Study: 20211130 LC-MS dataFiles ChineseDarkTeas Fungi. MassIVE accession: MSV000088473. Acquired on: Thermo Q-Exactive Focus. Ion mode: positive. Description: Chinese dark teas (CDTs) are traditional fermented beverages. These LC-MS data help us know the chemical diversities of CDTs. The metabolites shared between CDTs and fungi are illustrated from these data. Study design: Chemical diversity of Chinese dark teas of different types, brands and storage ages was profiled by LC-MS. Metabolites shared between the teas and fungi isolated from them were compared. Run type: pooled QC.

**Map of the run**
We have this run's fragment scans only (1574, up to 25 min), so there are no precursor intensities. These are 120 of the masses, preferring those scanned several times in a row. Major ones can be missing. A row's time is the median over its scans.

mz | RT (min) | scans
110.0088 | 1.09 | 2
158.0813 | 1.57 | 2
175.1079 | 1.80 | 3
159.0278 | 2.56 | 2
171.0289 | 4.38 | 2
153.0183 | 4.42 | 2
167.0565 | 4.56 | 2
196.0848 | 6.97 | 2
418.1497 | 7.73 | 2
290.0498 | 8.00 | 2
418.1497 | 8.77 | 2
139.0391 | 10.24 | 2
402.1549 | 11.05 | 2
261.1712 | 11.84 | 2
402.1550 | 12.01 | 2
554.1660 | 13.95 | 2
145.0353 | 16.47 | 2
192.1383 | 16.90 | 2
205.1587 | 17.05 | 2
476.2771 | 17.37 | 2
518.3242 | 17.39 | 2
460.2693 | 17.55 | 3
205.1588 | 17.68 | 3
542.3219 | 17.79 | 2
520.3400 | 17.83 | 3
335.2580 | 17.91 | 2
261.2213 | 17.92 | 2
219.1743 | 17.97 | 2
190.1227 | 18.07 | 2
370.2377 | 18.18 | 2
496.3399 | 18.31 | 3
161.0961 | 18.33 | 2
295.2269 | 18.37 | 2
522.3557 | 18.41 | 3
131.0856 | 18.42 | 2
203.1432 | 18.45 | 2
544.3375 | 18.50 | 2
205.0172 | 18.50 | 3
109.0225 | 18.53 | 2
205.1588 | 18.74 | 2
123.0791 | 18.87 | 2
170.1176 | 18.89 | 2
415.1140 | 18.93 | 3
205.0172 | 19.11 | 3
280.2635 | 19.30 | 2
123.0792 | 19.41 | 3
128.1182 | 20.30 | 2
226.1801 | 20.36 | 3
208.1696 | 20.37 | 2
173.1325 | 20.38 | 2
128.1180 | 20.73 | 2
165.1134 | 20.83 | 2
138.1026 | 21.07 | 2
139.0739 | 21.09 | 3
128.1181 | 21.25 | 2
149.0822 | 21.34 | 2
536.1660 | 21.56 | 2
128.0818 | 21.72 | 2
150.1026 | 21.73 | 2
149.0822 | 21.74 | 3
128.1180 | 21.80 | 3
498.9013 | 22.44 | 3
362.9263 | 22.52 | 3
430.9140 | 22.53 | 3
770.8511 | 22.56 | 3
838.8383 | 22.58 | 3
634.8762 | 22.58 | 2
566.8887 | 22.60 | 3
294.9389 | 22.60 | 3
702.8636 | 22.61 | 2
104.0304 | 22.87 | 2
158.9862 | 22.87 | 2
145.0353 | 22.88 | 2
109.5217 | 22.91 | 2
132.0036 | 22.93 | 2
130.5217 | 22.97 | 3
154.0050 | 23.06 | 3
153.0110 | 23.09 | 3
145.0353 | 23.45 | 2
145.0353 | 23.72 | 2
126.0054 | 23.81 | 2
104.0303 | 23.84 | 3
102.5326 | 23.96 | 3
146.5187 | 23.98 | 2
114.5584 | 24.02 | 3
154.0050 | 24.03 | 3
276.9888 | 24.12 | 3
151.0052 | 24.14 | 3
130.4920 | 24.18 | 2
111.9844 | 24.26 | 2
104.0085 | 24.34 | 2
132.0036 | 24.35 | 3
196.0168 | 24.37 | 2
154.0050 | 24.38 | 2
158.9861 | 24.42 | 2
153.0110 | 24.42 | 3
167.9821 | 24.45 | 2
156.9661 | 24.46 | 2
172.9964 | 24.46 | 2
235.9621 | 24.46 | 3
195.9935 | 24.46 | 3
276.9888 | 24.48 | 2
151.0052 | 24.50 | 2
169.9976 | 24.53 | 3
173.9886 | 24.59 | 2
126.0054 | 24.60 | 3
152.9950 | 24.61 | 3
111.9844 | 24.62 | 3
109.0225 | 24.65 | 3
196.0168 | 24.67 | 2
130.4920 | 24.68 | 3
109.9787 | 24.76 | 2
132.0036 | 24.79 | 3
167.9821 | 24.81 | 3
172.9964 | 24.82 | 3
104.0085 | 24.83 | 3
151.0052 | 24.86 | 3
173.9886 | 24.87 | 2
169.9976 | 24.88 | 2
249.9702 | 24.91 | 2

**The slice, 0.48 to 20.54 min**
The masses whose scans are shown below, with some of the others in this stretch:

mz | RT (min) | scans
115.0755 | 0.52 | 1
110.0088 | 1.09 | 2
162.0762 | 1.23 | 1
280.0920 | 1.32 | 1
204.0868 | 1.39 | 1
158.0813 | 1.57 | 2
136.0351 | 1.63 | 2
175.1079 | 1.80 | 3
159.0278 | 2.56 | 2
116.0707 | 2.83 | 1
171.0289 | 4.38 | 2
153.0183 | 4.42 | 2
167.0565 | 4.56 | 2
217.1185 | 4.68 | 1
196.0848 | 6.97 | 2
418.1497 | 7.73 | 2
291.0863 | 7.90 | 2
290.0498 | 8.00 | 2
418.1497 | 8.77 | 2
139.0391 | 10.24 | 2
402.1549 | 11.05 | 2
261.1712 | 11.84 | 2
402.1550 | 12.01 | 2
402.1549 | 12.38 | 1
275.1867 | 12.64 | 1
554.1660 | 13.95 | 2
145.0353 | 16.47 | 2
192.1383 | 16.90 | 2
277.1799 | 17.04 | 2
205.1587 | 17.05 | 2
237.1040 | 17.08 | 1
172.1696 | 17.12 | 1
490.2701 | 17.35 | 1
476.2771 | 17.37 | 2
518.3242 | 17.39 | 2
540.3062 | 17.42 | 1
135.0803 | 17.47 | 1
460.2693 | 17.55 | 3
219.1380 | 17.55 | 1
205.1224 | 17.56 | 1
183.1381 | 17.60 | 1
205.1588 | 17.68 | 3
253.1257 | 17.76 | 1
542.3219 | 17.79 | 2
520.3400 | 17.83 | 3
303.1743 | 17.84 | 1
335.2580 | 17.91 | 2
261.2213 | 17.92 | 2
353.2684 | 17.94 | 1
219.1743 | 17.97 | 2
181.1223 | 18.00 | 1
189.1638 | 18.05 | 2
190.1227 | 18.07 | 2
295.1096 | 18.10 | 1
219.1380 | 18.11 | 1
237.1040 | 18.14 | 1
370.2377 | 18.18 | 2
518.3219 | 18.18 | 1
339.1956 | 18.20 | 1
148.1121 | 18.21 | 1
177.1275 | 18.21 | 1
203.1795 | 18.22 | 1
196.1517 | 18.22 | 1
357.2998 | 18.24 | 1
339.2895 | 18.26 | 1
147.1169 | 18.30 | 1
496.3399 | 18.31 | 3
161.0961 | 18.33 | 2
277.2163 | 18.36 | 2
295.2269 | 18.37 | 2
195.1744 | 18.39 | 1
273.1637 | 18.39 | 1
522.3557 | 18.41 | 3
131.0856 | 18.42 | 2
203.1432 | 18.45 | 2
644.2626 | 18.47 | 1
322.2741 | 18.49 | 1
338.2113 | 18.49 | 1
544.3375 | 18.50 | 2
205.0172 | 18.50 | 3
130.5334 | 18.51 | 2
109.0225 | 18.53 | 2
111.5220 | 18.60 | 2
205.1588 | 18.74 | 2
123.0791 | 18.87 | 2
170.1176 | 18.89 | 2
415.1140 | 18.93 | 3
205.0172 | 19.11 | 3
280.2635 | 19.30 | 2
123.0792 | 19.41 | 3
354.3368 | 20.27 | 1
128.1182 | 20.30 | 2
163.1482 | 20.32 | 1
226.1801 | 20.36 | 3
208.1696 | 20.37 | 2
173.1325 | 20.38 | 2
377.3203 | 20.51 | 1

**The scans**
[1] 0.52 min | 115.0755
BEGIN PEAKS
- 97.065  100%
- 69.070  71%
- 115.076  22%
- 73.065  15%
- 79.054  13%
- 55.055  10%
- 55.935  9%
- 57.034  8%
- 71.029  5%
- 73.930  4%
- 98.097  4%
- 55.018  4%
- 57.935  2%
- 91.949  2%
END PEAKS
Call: C6H11O2+; most likely C6H10O2 as [M+H]+. No structure assigned. Estimated probability 0.95.
Structure candidates for C6H10O2 [M+H]+, most likely first: 19% Hexane-2,5-dione, CC(=O)CCC(C)=O | 8% 4-hydroxyhex-4-en-2-one, CC=C(O)CC(C)=O | 4% 1-prop-1-en-2-yloxypropan-2-one, C=C(C)OCC(C)=O | 69% something else
Assigned peaks: 55.055 C4H7+ (loss of C2H4O2) | 57.034 C3H5O+ (loss of C3H6O) | 69.070 C5H9+ (loss of CH2O2) | 73.065 C4H9O+ (loss of C2H2O) | 79.054 C6H7+ (loss of 2 H2O) | 97.065 C6H9O+ (loss of H2O) | 115.076 C6H11O2+ (precursor)

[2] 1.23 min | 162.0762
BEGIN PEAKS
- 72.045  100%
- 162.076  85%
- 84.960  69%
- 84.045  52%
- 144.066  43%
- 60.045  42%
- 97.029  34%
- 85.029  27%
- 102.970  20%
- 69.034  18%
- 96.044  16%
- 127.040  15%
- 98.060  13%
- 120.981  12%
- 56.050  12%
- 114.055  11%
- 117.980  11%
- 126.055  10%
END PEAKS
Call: The ion is C6H12NO4+. Estimated probability 1.00.
Assigned peaks: 56.050 C3H6N+ | 60.045 C2H6NO+ | 69.034 C4H5O+ (loss of C2H7NO3) | 72.045 C3H6NO+ (loss of C3H6O3) | 84.045 C4H6NO+ (loss of C2H6O3) | 85.029 C4H5O2+ (loss of C2H7NO2) | 96.044 C5H6NO+ | 97.029 C5H5O2+ | 98.060 C5H8NO+ (loss of CH2O2 + H2O) | 114.055 C5H8NO2+ (loss of CH4O2) | 126.055 C6H8NO2+ (loss of 2 H2O) | 127.040 C6H7O3+ (loss of H2O + NH3) | 144.066 C6H10NO3+ (loss of H2O) | 162.076 C6H12NO4+ (precursor)

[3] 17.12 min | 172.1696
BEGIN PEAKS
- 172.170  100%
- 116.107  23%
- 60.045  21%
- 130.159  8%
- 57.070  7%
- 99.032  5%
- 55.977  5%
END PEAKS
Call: Tentatively N,N-Dibutylacetamide, CCCCN(CCCC)C(C)=O (C10H21NO, [M+H]+). Estimated probability 0.70.
Structure candidates for C10H21NO [M+H]+, most likely first: 70% N,N-Dibutylacetamide, CCCCN(CCCC)C(C)=O | 30% something else
Assigned peaks: 57.070 C4H9+ | 60.045 C2H6NO+ | 116.107 C6H14NO+ (loss of C4H8) | 130.159 C8H20N+ (loss of C2H2O) | 172.170 C10H22NO+ (precursor)

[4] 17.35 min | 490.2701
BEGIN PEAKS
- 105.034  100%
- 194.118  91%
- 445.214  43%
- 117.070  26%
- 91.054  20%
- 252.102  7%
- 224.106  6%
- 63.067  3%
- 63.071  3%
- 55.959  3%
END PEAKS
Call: Best ion formula, uncertain: C29H36N3O4+. Estimated probability 0.80.
Assigned peaks: 91.054 C7H7+ | 105.034 C7H5O+ | 117.070 C9H9+ | 194.118 C11H16NO2+ | 224.106 C15H14NO+ | 252.102 C16H14NO2+ | 445.214 C27H29N2O4+ (loss of C2H7N)

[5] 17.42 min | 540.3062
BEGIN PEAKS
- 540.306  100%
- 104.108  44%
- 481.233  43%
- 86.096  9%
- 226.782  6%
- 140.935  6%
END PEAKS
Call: Probably LPC 18:3, C26H48NO7P, as [M+Na]+. Estimated probability 0.74.
Assigned peaks: 86.096 C5H12N+ | 104.108 C5H14NO+ | 481.233 C23H39NaO7P+ (loss of C3H9N) | 540.306 C26H48NNaO7P+ (precursor)

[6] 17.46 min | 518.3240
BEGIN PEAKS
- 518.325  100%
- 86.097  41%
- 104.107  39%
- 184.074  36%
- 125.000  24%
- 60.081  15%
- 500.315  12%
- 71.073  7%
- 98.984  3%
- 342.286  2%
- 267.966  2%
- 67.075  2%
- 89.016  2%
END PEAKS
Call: Comes out with scan 5, and the two masses fit one molecule, C26H48NO7P, as [M+Na]+ there and [M+H]+ here. [M+H]+ of LPC 18:3, C26H48NO7P (rule-based lipid annotation).
Assigned peaks: 60.081 C3H10N+ | 86.097 C5H12N+ | 98.984 H4O4P+ | 104.107 C5H14NO+ | 125.000 C2H6O4P+ | 184.074 C5H15NO4P+ | 500.315 C26H47NO6P+ (loss of H2O) | 518.325 C26H49NO7P+ (precursor)

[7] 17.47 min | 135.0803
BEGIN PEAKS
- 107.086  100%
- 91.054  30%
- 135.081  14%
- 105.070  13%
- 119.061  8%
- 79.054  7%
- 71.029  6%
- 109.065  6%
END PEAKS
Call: C9H11O+; most likely C9H10O as [M+H]+. No structure assigned. Estimated probability 0.88.
Structure candidates for C9H10O [M+H]+, most likely first: 15% 3,4-Dimethylbenzaldehyde, Cc1ccc(C=O)cc1C | 7% 2,4-Dimethylbenzaldehyde, Cc1ccc(C=O)c(C)c1 | 4% 3,5-Dimethylbenzaldehyde, Cc1cc(C)cc(C=O)c1 | 74% something else
Assigned peaks: 79.054 C6H7+ (loss of C3H4O) | 91.054 C7H7+ (loss of C2H4O) | 105.070 C8H9+ (loss of CH2O) | 107.086 C8H11+ (loss of CO) | 109.065 C7H9O+ (loss of C2H2) | 135.081 C9H11O+ (precursor)

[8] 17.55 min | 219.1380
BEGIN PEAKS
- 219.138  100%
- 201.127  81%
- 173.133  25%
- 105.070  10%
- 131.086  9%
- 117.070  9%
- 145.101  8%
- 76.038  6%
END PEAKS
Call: Tentatively Pterosin B, Cc1cc2c(c(C)c1CCO)C(=O)C(C)C2 or a related isomer (C14H18O2, [M+H]+). Estimated probability 0.61.
Structure candidates for C14H18O2 [M+H]+, most likely first: 44% Pterosin B, Cc1cc2c(c(C)c1CCO)C(=O)C(C)C2 | 3% 5-ethyl-3-hydroxy-3,8-dimethyl-1,2-dihydroazulen-6-one, CCc1cc2c(c(C)cc1=O)CCC2(C)O | 53% something else
Assigned peaks: 105.070 C8H9+ | 117.070 C9H9+ | 131.086 C10H11+ (loss of C4H8O2) | 145.101 C11H13+ (loss of C3H6O2) | 173.133 C13H17+ (loss of CH2O2) | 201.127 C14H17O+ (loss of H2O) | 219.138 C14H19O2+ (precursor)

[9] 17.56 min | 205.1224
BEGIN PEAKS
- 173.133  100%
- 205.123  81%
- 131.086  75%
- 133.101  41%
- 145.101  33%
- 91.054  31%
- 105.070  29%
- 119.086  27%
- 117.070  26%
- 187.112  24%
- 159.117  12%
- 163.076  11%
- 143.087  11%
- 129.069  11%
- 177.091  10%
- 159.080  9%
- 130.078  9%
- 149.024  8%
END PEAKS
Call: The ion is C13H17O2+. Estimated probability 1.00.
Assigned peaks: 91.054 C7H7+ | 105.070 C8H9+ | 117.070 C9H9+ (loss of C4H8O2) | 119.086 C9H11+ (loss of C4H6O2) | 129.069 C10H9+ (loss of C3H8O2) | 131.086 C10H11+ (loss of C3H6O2) | 133.101 C10H13+ (loss of C3H4O2) | 143.087 C11H11+ (loss of C2H6O2) | 145.101 C11H13+ (loss of C2H4O2) | 159.080 C11H11O+ (loss of C2H6O) | 159.117 C12H15+ (loss of CH2O2) | 163.076 C10H11O2+ (loss of C3H6) | 177.091 C11H13O2+ (loss of C2H4) | 187.112 C13H15O+ (loss of H2O) | 205.123 C13H17O2+ (precursor)

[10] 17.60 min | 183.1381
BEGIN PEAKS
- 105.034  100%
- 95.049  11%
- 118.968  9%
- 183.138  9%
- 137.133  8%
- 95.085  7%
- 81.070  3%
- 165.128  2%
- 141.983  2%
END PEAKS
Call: Best ion formula, uncertain: C11H19O2+. Much of the strong signal is not assigned to this ion.

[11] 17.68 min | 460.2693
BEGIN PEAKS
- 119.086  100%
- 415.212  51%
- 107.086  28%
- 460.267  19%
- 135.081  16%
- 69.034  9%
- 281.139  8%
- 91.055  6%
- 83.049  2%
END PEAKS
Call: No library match. Ranked ion formulas (unconfirmed): C26H38NO6+, score 0.87. Under C26H38NO6+: peaks explained: 415.212 C24H31O6+, 281.139 C15H21O5+, 135.081 C9H11O+, 119.086 C9H11+, 107.086 C8H11+, 91.055 C7H7+, 69.034 C4H5O+. Neutral losses: C2H7N to 415.212.

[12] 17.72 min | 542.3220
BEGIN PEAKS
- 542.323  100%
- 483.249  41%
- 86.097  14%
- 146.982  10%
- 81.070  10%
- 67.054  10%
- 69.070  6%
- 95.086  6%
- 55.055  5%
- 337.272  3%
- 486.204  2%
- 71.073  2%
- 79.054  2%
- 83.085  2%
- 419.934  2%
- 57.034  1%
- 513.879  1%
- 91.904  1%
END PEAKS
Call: Probably LPC 18:2, C26H50NO7P, as [M+Na]+. Estimated probability 0.83.
Assigned peaks: 55.055 C4H7+ | 67.054 C5H7+ | 69.070 C5H9+ | 79.054 C6H7+ | 81.070 C6H9+ | 86.097 C5H12N+ | 95.086 C7H11+ | 146.982 C2H5NaO4P+ | 337.272 C19H38NaO3+ | 483.249 C23H41NaO7P+ (loss of C3H9N) | 542.323 C26H50NNaO7P+ (precursor)

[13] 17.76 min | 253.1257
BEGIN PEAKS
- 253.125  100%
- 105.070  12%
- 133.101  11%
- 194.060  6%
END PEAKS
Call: C14H21O2S+; most likely C14H20O2S as [M+H]+. No structure assigned. Estimated probability 0.84.
Assigned peaks: 105.070 C8H9+ | 133.101 C10H13+ | 253.125 C14H21O2S+ (precursor)

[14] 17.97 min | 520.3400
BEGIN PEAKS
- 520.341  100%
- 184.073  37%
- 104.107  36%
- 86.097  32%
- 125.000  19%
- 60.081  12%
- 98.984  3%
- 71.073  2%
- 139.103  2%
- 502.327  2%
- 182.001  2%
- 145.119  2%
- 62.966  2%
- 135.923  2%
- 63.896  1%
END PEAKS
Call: This mass peaks at the same time as that of scan 12, and together they fit one molecule, C26H50NO7P, as [M+Na]+ there and [M+H]+ here. Level 3: LPC 18:2 | C26H50NO7P | [M+H]+.
Assigned peaks: 60.081 C3H10N+ | 86.097 C5H12N+ | 98.984 H4O4P+ | 104.107 C5H14NO+ | 125.000 C2H6O4P+ | 182.001 C7H5NO3P+ | 184.073 C5H15NO4P+ | 520.341 C26H51NO7P+ (precursor)

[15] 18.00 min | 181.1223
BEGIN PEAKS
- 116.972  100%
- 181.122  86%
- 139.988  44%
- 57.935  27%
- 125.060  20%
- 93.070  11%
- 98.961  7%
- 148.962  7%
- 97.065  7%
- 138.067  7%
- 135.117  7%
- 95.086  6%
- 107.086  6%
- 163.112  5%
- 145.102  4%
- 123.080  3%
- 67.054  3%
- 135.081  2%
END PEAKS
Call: The ion is C11H17O2+. A better scan would help confirm this. Much of the strong signal is not assigned to this ion.

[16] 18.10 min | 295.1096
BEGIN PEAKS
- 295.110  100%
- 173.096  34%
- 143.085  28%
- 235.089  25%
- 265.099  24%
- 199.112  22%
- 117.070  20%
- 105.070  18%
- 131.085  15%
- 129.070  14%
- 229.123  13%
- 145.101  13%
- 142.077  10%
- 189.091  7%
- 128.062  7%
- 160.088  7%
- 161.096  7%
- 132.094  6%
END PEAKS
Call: Best ion formula, uncertain: C16H20ClO3+. Estimated probability 0.71.
Assigned peaks: 105.070 C8H9+ | 117.070 C9H9+ | 128.062 C10H8+• | 129.070 C10H9+ | 131.085 C10H11+ | 132.094 C10H12+• | 142.077 C11H10+• | 143.085 C11H11+ | 145.101 C11H13+ | 160.088 C11H12O+• | 161.096 C11H13O+ | 173.096 C12H13O+ | 189.091 C12H13O2+ | 199.112 C14H15O+ (loss of C2H5ClO2) | 229.123 C15H17O2+ (loss of CH3ClO) | 235.089 C14H16ClO+ (loss of C2H4O2) | 265.099 C15H18ClO2+ (loss of CH2O) | 295.110 C16H20ClO3+ (precursor)

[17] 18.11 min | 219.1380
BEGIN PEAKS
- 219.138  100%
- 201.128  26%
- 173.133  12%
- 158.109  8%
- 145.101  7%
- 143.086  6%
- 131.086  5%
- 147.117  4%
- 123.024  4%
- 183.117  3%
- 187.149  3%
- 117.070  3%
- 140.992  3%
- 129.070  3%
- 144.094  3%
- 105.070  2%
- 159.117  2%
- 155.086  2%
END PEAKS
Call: [M+H]+ of C14H18O2. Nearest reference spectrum Pterosin B, Cc1cc2c(c(C)c1CCO)C(=O)C(C)C2; the fit is partial, so an isomer is as likely.
Assigned peaks: 105.070 C8H9+ | 117.070 C9H9+ | 129.070 C10H9+ (loss of C4H10O2) | 131.086 C10H11+ (loss of C4H8O2) | 143.086 C11H11+ (loss of C3H8O2) | 144.094 C11H12+• | 145.101 C11H13+ (loss of C3H6O2) | 147.117 C11H15+ (loss of C3H4O2) | 155.086 C12H11+ | 158.109 C12H14+• | 159.117 C12H15+ (loss of C2H4O2) | 173.133 C13H17+ (loss of CH2O2) | 183.117 C14H15+ (loss of 2 H2O) | 201.128 C14H17O+ (loss of H2O) | 219.138 C14H19O2+ (precursor)

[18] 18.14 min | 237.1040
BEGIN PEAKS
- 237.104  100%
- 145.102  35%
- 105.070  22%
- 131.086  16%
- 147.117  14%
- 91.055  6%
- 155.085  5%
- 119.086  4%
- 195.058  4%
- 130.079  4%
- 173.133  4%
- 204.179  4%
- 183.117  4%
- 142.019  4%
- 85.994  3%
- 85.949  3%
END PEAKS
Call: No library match. Ranked ion formulas (unconfirmed): C14H18ClO+, score 0.56; C13H18O2P+, score 0.26. Under C14H18ClO+: assigned product ions: 195.058 C11H12ClO+, 183.117 C14H15+, 173.133 C13H17+, 155.085 C12H11+, 147.117 C11H15+, 145.102 C11H13+, 131.086 C10H11+, 119.086 C9H11+, 105.070 C8H9+, 91.055 C7H7+. Neutral losses: C3H6 to 195.058.

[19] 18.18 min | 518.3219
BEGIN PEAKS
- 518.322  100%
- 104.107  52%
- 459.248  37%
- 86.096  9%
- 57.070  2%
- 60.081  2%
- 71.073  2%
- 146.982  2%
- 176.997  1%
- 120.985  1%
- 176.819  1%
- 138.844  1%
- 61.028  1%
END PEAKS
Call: Probably LPC 16:0, C24H50NO7P, as [M+Na]+. Estimated probability 0.72.
Assigned peaks: 57.070 C4H9+ | 60.081 C3H10N+ | 86.096 C5H12N+ | 104.107 C5H14NO+ | 459.248 C21H41NaO7P+ (loss of C3H9N) | 518.322 C24H50NNaO7P+ (precursor)

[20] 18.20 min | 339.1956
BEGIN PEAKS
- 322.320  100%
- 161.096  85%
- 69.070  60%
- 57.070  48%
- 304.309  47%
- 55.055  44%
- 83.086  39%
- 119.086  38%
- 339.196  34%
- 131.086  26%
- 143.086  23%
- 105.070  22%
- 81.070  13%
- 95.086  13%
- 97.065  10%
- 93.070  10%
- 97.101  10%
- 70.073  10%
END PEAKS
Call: The ion is C22H27O3+. This ion alone may not settle the call. Estimated probability 0.92.
Assigned peaks: 55.055 C4H7+ | 57.070 C4H9+ | 69.070 C5H9+ | 81.070 C6H9+ | 83.086 C6H11+ | 93.070 C7H9+ | 95.086 C7H11+ | 97.065 C6H9O+ | 97.101 C7H13+ | 105.070 C8H9+ | 119.086 C9H11+ | 131.086 C10H11+ | 143.086 C11H11+ | 161.096 C11H13O+ | 339.196 C22H27O3+ (precursor)

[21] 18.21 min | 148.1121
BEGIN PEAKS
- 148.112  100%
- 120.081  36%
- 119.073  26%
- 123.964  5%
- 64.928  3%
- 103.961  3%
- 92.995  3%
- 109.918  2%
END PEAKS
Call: C10H14N+; most likely C10H13N as [M+H]+. No structure assigned. Estimated probability 0.77.
Structure candidates for C10H13N [M+H]+, most likely first: 7% 5-ethyl-2,3-dihydro-1H-indole, CCc1ccc2c(c1)CCN2 | 4% 7-ethyl-2,3-dihydro-1H-indole, CCc1cccc2c1NCC2 | 89% something else
Assigned peaks: 119.073 C8H9N+• | 120.081 C8H10N+ (loss of C2H4) | 148.112 C10H14N+ (precursor)

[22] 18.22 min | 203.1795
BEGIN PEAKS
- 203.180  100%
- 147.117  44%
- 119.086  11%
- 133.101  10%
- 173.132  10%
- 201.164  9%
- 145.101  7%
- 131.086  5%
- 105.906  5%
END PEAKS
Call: Tentatively 2,6-di-tert-butyl-4-methylphenol, Cc1cc(C(C)(C)C)c(O)c(C(C)(C)C)c1 (C15H24O, [M+H-H2O]+). Estimated probability 0.55.
Structure candidates for C15H24O [M+H-H2O]+, most likely first: 55% 2,6-di-tert-butyl-4-methylphenol, Cc1cc(C(C)(C)C)c(O)c(C(C)(C)C)c1 | 45% something else
Assigned peaks: 119.086 C9H11+ (loss of C6H12) | 131.086 C10H11+ (loss of C5H12) | 133.101 C10H13+ (loss of C5H10) | 145.101 C11H13+ (loss of C4H10) | 147.117 C11H15+ (loss of C4H8) | 173.132 C13H17+ (loss of C2H6) | 203.180 C15H23+ (precursor)

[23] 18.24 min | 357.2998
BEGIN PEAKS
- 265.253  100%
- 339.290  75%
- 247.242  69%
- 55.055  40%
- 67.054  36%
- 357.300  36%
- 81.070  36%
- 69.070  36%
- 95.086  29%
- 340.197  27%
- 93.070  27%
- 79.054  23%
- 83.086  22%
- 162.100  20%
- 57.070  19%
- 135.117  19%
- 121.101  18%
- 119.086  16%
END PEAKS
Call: The ion is C21H41O4+. Estimated probability 1.00.
Assigned peaks: 55.055 C4H7+ | 57.070 C4H9+ | 67.054 C5H7+ | 69.070 C5H9+ | 79.054 C6H7+ | 81.070 C6H9+ | 83.086 C6H11+ | 93.070 C7H9+ | 95.086 C7H11+ | 119.086 C9H11+ | 121.101 C9H13+ | 135.117 C10H15+ | 247.242 C18H31+ | 265.253 C18H33O+ (loss of C3H8O3) | 339.290 C21H39O3+ (loss of H2O) | 357.300 C21H41O4+ (precursor)

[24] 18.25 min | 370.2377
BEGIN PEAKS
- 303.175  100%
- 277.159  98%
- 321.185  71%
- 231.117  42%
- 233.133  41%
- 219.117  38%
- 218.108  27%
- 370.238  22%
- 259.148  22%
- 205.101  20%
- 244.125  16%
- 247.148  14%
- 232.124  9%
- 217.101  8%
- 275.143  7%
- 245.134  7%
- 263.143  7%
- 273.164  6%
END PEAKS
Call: C23H32NO3+; most likely C23H28O3 as [M+NH4]+. No structure assigned. Estimated probability 0.84.
Assigned peaks: 259.148 C20H19+ | 273.164 C21H21+ | 275.143 C20H19O+ | 277.159 C20H21O+ | 303.175 C22H23O+ | 321.185 C22H25O2+ | 370.238 C23H32NO3+ (precursor)

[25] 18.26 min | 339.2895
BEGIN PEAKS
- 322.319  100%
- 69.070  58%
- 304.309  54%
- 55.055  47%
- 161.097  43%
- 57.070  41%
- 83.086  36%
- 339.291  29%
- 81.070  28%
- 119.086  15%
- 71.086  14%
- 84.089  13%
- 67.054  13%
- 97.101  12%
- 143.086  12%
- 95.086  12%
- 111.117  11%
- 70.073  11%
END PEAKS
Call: The ion is C21H39O3+. Estimated probability 0.96.
Assigned peaks: 55.055 C4H7+ | 57.070 C4H9+ | 67.054 C5H7+ | 69.070 C5H9+ | 71.086 C5H11+ | 81.070 C6H9+ | 83.086 C6H11+ | 95.086 C7H11+ | 97.101 C7H13+ | 111.117 C8H15+ | 119.086 C9H11+ | 143.086 C11H11+ | 161.097 C11H13O+ | 339.291 C21H39O3+ (precursor)

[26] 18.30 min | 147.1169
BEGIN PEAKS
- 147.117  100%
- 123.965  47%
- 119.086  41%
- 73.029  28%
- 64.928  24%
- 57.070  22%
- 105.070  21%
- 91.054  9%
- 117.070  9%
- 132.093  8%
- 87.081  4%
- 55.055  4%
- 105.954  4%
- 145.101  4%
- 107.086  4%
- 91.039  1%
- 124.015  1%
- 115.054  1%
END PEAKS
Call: The ion is C11H15+. Estimated probability 0.98.
Structure candidates for C11H16O [M+H-H2O]+, most likely first: 35% p-tert-Butylbenzyl alcohol, CC(C)(C)c1ccc(CO)cc1 | 5% 2-tert-butyl-4-methylidenecyclohexa-2,5-dien-1-ol, C=C1C=CC(O)C(C(C)(C)C)=C1 | 60% something else
Assigned peaks: 55.055 C4H7+ (loss of C7H8) | 57.070 C4H9+ (loss of C7H6) | 91.054 C7H7+ (loss of C4H8) | 105.070 C8H9+ (loss of C3H6) | 107.086 C8H11+ (loss of C3H4) | 117.070 C9H9+ (loss of C2H6) | 119.086 C9H11+ (loss of C2H4) | 132.093 C10H12+• | 147.117 C11H15+ (precursor)

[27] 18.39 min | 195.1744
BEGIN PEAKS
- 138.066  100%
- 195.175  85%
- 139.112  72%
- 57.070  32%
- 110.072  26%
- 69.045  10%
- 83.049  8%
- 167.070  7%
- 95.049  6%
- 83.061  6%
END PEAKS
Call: C13H23O+; most likely C13H22O as [M+H]+. No structure assigned.

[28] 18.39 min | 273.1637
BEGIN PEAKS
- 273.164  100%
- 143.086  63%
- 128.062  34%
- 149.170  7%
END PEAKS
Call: The ion is C21H21+. Estimated probability 0.91.
Assigned peaks: 128.062 C10H8+• | 143.086 C11H11+ | 273.164 C21H21+ (precursor)

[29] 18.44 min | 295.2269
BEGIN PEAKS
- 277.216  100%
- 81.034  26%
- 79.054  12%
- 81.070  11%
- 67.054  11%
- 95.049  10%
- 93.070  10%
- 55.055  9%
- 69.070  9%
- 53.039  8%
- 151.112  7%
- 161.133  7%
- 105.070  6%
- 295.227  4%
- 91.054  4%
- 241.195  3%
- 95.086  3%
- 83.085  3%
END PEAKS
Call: A weak lead: FA 18:3;O, C18H30O3, [M+H]+. Estimated probability 0.53.
Assigned peaks: 53.039 C4H5+ | 55.055 C4H7+ | 67.054 C5H7+ | 69.070 C5H9+ | 79.054 C6H7+ | 81.034 C5H5O+ | 81.070 C6H9+ | 91.054 C7H7+ | 93.070 C7H9+ | 95.049 C6H7O+ | 105.070 C8H9+ | 151.112 C10H15O+ | 161.133 C12H17+ | 277.216 C18H29O2+ (loss of H2O) | 295.227 C18H31O3+ (precursor)

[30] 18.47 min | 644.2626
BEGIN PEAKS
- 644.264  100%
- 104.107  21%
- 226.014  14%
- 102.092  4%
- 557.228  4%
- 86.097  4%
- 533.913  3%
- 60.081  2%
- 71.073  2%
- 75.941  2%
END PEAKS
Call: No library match. Ranked ion formulas (unconfirmed): C33H43NO10P+, score 0.10. Small ions: 104.107 C5H14NO+, 102.092 C5H12NO+, 86.097 C5H12N+, 60.081 C3H10N+.

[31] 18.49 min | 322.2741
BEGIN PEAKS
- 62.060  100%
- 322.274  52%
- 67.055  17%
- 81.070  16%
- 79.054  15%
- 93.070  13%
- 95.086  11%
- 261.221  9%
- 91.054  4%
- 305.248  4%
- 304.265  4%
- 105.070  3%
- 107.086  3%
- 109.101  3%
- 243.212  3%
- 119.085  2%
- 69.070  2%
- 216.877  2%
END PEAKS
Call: A weak lead: NAE 18:3, C20H35NO2, [M+H]+. Estimated probability 0.96.
Assigned peaks: 62.060 C2H8NO+ | 67.055 C5H7+ | 79.054 C6H7+ | 81.070 C6H9+ | 91.054 C7H7+ | 93.070 C7H9+ | 95.086 C7H11+ | 261.221 C18H29O+ (loss of C2H7NO) | 322.274 C20H36NO2+ (precursor)

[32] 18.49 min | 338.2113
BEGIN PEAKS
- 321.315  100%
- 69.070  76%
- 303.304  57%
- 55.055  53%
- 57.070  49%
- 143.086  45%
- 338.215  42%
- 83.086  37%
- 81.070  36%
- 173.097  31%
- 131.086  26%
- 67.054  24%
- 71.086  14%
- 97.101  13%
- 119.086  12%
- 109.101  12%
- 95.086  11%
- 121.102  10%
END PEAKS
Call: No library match. No confident formula. Small ions: 143.086 C11H11+, 131.086 C10H11+, 121.102 C9H13+, 119.086 C9H11+, 109.101 C8H13+, 97.101 C7H13+, 95.086 C7H11+, 83.086 C6H11+, 81.070 C6H9+, 71.086 C5H11+, 69.070 C5H9+, 67.054 C5H7+, 57.070 C4H9+, 55.055 C4H7+.

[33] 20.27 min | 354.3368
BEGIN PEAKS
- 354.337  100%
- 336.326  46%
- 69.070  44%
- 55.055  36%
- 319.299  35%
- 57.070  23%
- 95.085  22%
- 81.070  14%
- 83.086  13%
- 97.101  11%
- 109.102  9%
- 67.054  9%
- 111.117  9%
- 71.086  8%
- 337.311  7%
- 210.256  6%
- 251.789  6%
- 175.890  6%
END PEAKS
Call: The ion is C22H44NO2+. Estimated probability 0.99.
Assigned peaks: 55.055 C4H7+ | 57.070 C4H9+ | 67.054 C5H7+ | 69.070 C5H9+ | 71.086 C5H11+ | 81.070 C6H9+ | 83.086 C6H11+ | 95.085 C7H11+ | 97.101 C7H13+ | 109.102 C8H13+ | 111.117 C8H15+ | 319.299 C22H39O+ (loss of H2O + NH3) | 336.326 C22H42NO+ (loss of H2O) | 337.311 C22H41O2+ (loss of NH3) | 354.337 C22H44NO2+ (precursor)

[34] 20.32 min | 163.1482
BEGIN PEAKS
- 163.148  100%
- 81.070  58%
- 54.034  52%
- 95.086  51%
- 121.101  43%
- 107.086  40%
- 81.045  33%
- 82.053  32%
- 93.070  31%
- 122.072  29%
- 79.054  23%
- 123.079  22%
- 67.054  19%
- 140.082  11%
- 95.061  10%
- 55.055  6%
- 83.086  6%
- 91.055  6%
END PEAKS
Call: The ion is C12H19+. Estimated probability 1.00.
Assigned peaks: 55.055 C4H7+ | 67.054 C5H7+ (loss of C7H12) | 79.054 C6H7+ (loss of C6H12) | 81.070 C6H9+ (loss of C6H10) | 83.086 C6H11+ (loss of C6H8) | 91.055 C7H7+ (loss of C5H12) | 93.070 C7H9+ (loss of C5H10) | 95.086 C7H11+ (loss of C5H8) | 107.086 C8H11+ (loss of C4H8) | 121.101 C9H13+ (loss of C3H6) | 163.148 C12H19+ (precursor)

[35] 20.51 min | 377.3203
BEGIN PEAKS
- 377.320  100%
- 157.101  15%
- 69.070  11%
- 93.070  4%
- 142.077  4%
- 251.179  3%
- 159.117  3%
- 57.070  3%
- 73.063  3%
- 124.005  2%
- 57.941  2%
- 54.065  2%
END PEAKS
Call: The ion is C28H41+. Estimated probability 0.98.
Structure candidates for C28H44O2 [M+H-2H2O]+, most likely first: 8% CC1=C(C=CC2=CCCC3(C)C2CCC3C(C)C=CC(C)C(C)C)CC(O)CC1O | 7% CC(C)C(C)C=CC(C)C1CCC2C3=CC=C4CC(O)C(O)CC4(C)C3CCC21C | 3% CC(C)C(C)C=CC(C)C1CCC2C3=C(CCC21C)C1(C)CCC(O)CC1(O)C=C3 (in silico) | 82% something else
Assigned peaks: 57.070 C4H9+ | 69.070 C5H9+ | 93.070 C7H9+ | 142.077 C11H10+• | 157.101 C12H13+ | 159.117 C12H15+ | 377.320 C28H41+ (precursor)

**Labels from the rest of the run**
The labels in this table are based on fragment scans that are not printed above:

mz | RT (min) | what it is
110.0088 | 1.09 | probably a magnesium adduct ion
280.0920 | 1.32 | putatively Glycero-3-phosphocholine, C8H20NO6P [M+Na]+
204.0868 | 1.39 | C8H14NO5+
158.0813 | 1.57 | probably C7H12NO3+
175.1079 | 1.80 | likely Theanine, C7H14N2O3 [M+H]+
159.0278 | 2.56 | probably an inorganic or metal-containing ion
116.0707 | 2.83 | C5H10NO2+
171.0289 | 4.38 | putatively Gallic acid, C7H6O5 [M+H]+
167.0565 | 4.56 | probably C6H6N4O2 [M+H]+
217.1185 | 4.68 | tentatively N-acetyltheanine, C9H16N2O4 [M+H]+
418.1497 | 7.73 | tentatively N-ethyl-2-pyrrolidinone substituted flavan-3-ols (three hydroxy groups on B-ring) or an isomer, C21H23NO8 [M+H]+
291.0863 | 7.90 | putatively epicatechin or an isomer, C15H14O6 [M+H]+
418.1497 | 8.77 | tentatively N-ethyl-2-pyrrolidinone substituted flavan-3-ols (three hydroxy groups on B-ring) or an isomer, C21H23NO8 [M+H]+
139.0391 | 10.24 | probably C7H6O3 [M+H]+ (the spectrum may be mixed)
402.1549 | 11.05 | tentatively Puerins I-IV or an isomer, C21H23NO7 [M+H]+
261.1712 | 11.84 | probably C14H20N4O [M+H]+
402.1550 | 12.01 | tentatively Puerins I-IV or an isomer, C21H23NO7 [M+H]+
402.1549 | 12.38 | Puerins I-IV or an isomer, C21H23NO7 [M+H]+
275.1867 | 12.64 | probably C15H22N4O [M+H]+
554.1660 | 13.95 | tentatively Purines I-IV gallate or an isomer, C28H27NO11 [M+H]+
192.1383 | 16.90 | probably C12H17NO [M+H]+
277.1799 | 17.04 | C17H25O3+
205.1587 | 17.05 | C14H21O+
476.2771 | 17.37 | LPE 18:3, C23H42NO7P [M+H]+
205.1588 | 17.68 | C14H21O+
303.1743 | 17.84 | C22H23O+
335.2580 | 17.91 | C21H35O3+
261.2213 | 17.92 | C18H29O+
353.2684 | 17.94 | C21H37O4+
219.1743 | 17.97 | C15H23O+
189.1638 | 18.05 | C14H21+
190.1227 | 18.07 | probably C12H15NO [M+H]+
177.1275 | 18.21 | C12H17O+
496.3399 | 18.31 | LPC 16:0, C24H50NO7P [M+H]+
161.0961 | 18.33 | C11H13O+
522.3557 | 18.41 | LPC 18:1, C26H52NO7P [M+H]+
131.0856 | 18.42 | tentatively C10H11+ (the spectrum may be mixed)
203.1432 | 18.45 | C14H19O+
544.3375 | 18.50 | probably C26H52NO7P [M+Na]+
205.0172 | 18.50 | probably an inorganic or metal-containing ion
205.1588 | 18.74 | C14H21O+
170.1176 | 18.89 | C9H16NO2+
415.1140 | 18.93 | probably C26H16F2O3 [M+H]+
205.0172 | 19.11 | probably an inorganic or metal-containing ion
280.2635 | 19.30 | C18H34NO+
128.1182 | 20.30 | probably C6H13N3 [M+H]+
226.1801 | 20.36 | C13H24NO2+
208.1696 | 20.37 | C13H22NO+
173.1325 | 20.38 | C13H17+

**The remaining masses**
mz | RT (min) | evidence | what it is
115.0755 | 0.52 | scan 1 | probably C6H10O2 [M+H]+
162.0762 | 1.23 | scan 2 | C6H12NO4+
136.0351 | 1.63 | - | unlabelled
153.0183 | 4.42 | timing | probably [M+H-H2O]+ of the molecule that gives 171.0289 (putatively Gallic acid)
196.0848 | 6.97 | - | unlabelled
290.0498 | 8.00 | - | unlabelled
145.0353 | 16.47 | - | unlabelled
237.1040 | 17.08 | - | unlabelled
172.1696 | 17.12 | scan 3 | tentatively N,N-Dibutylacetamide, C10H21NO [M+H]+, usually a lab contaminant
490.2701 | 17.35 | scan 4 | tentatively C29H36N3O4+
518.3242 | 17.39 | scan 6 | LPC 18:3, C26H48NO7P [M+H]+
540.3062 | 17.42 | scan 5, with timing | probably [M+Na]+ of the molecule that gives 518.3242 (LPC 18:3)
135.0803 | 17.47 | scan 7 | probably C9H10O [M+H]+
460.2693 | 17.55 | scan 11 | unlabelled
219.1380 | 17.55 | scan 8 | tentatively Pterosin B or an isomer, C14H18O2 [M+H]+
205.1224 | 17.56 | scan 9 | C13H17O2+
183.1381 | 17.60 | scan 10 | tentatively C11H19O2+ (the spectrum may be mixed)
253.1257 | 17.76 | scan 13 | probably C14H20O2S [M+H]+
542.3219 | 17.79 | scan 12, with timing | probably [M+Na]+ of the molecule that gives 520.3400 (LPC 18:2)
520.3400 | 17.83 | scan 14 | LPC 18:2, C26H50NO7P [M+H]+
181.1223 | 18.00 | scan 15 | probably C11H17O2+ (the spectrum may be mixed)
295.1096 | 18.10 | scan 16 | tentatively C16H20ClO3+
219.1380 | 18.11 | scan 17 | tentatively Pterosin B or an isomer, C14H18O2 [M+H]+
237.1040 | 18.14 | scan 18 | unlabelled
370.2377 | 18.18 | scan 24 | probably C23H28O3 [M+NH4]+
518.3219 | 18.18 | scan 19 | likely LPC 16:0, C24H50NO7P [M+Na]+
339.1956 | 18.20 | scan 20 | probably C22H27O3+
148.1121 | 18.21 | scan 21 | probably C10H13N [M+H]+
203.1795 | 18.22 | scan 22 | tentatively 2,6-di-tert-butyl-4-methylphenol, C15H24O [M+H-H2O]+, usually a lab contaminant
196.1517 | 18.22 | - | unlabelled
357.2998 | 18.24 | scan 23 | C21H41O4+
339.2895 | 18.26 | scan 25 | C21H39O3+
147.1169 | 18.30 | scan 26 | C11H15+
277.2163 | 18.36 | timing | probably [M+H-H2O]+ of the molecule that gives 295.2269 (tentatively FA 18:3;O)
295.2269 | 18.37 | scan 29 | tentatively FA 18:3;O, C18H30O3 [M+H]+
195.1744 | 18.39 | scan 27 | probably C13H22O [M+H]+
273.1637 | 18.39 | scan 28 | C21H21+
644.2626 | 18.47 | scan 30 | unlabelled
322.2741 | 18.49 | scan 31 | tentatively NAE 18:3, C20H35NO2 [M+H]+
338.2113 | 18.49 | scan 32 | unlabelled
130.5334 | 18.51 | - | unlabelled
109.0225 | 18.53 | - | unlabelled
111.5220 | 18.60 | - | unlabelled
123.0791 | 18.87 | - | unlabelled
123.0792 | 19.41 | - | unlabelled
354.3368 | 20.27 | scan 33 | C22H44NO2+
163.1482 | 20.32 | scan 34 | C12H19+
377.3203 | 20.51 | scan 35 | C28H41+

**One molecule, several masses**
- At 4.38 min, 2 masses probably come from one molecule, putatively Gallic acid (C7H6O5): 171.0289 [M+H]+ and 153.0183 [M+H-H2O]+.
- At 17.39 min, 2 masses probably come from one molecule, LPC 18:3 (C26H48NO7P): 518.3242 [M+H]+ and 540.3062 [M+Na]+.
- At 17.83 min, 2 masses probably come from one molecule, LPC 18:2 (C26H50NO7P): 520.3400 [M+H]+ and 542.3219 [M+Na]+.
- At 18.37 min, 2 masses probably come from one molecule, tentatively FA 18:3;O (C18H30O3): 295.2269 [M+H]+ and 277.2163 [M+H-H2O]+.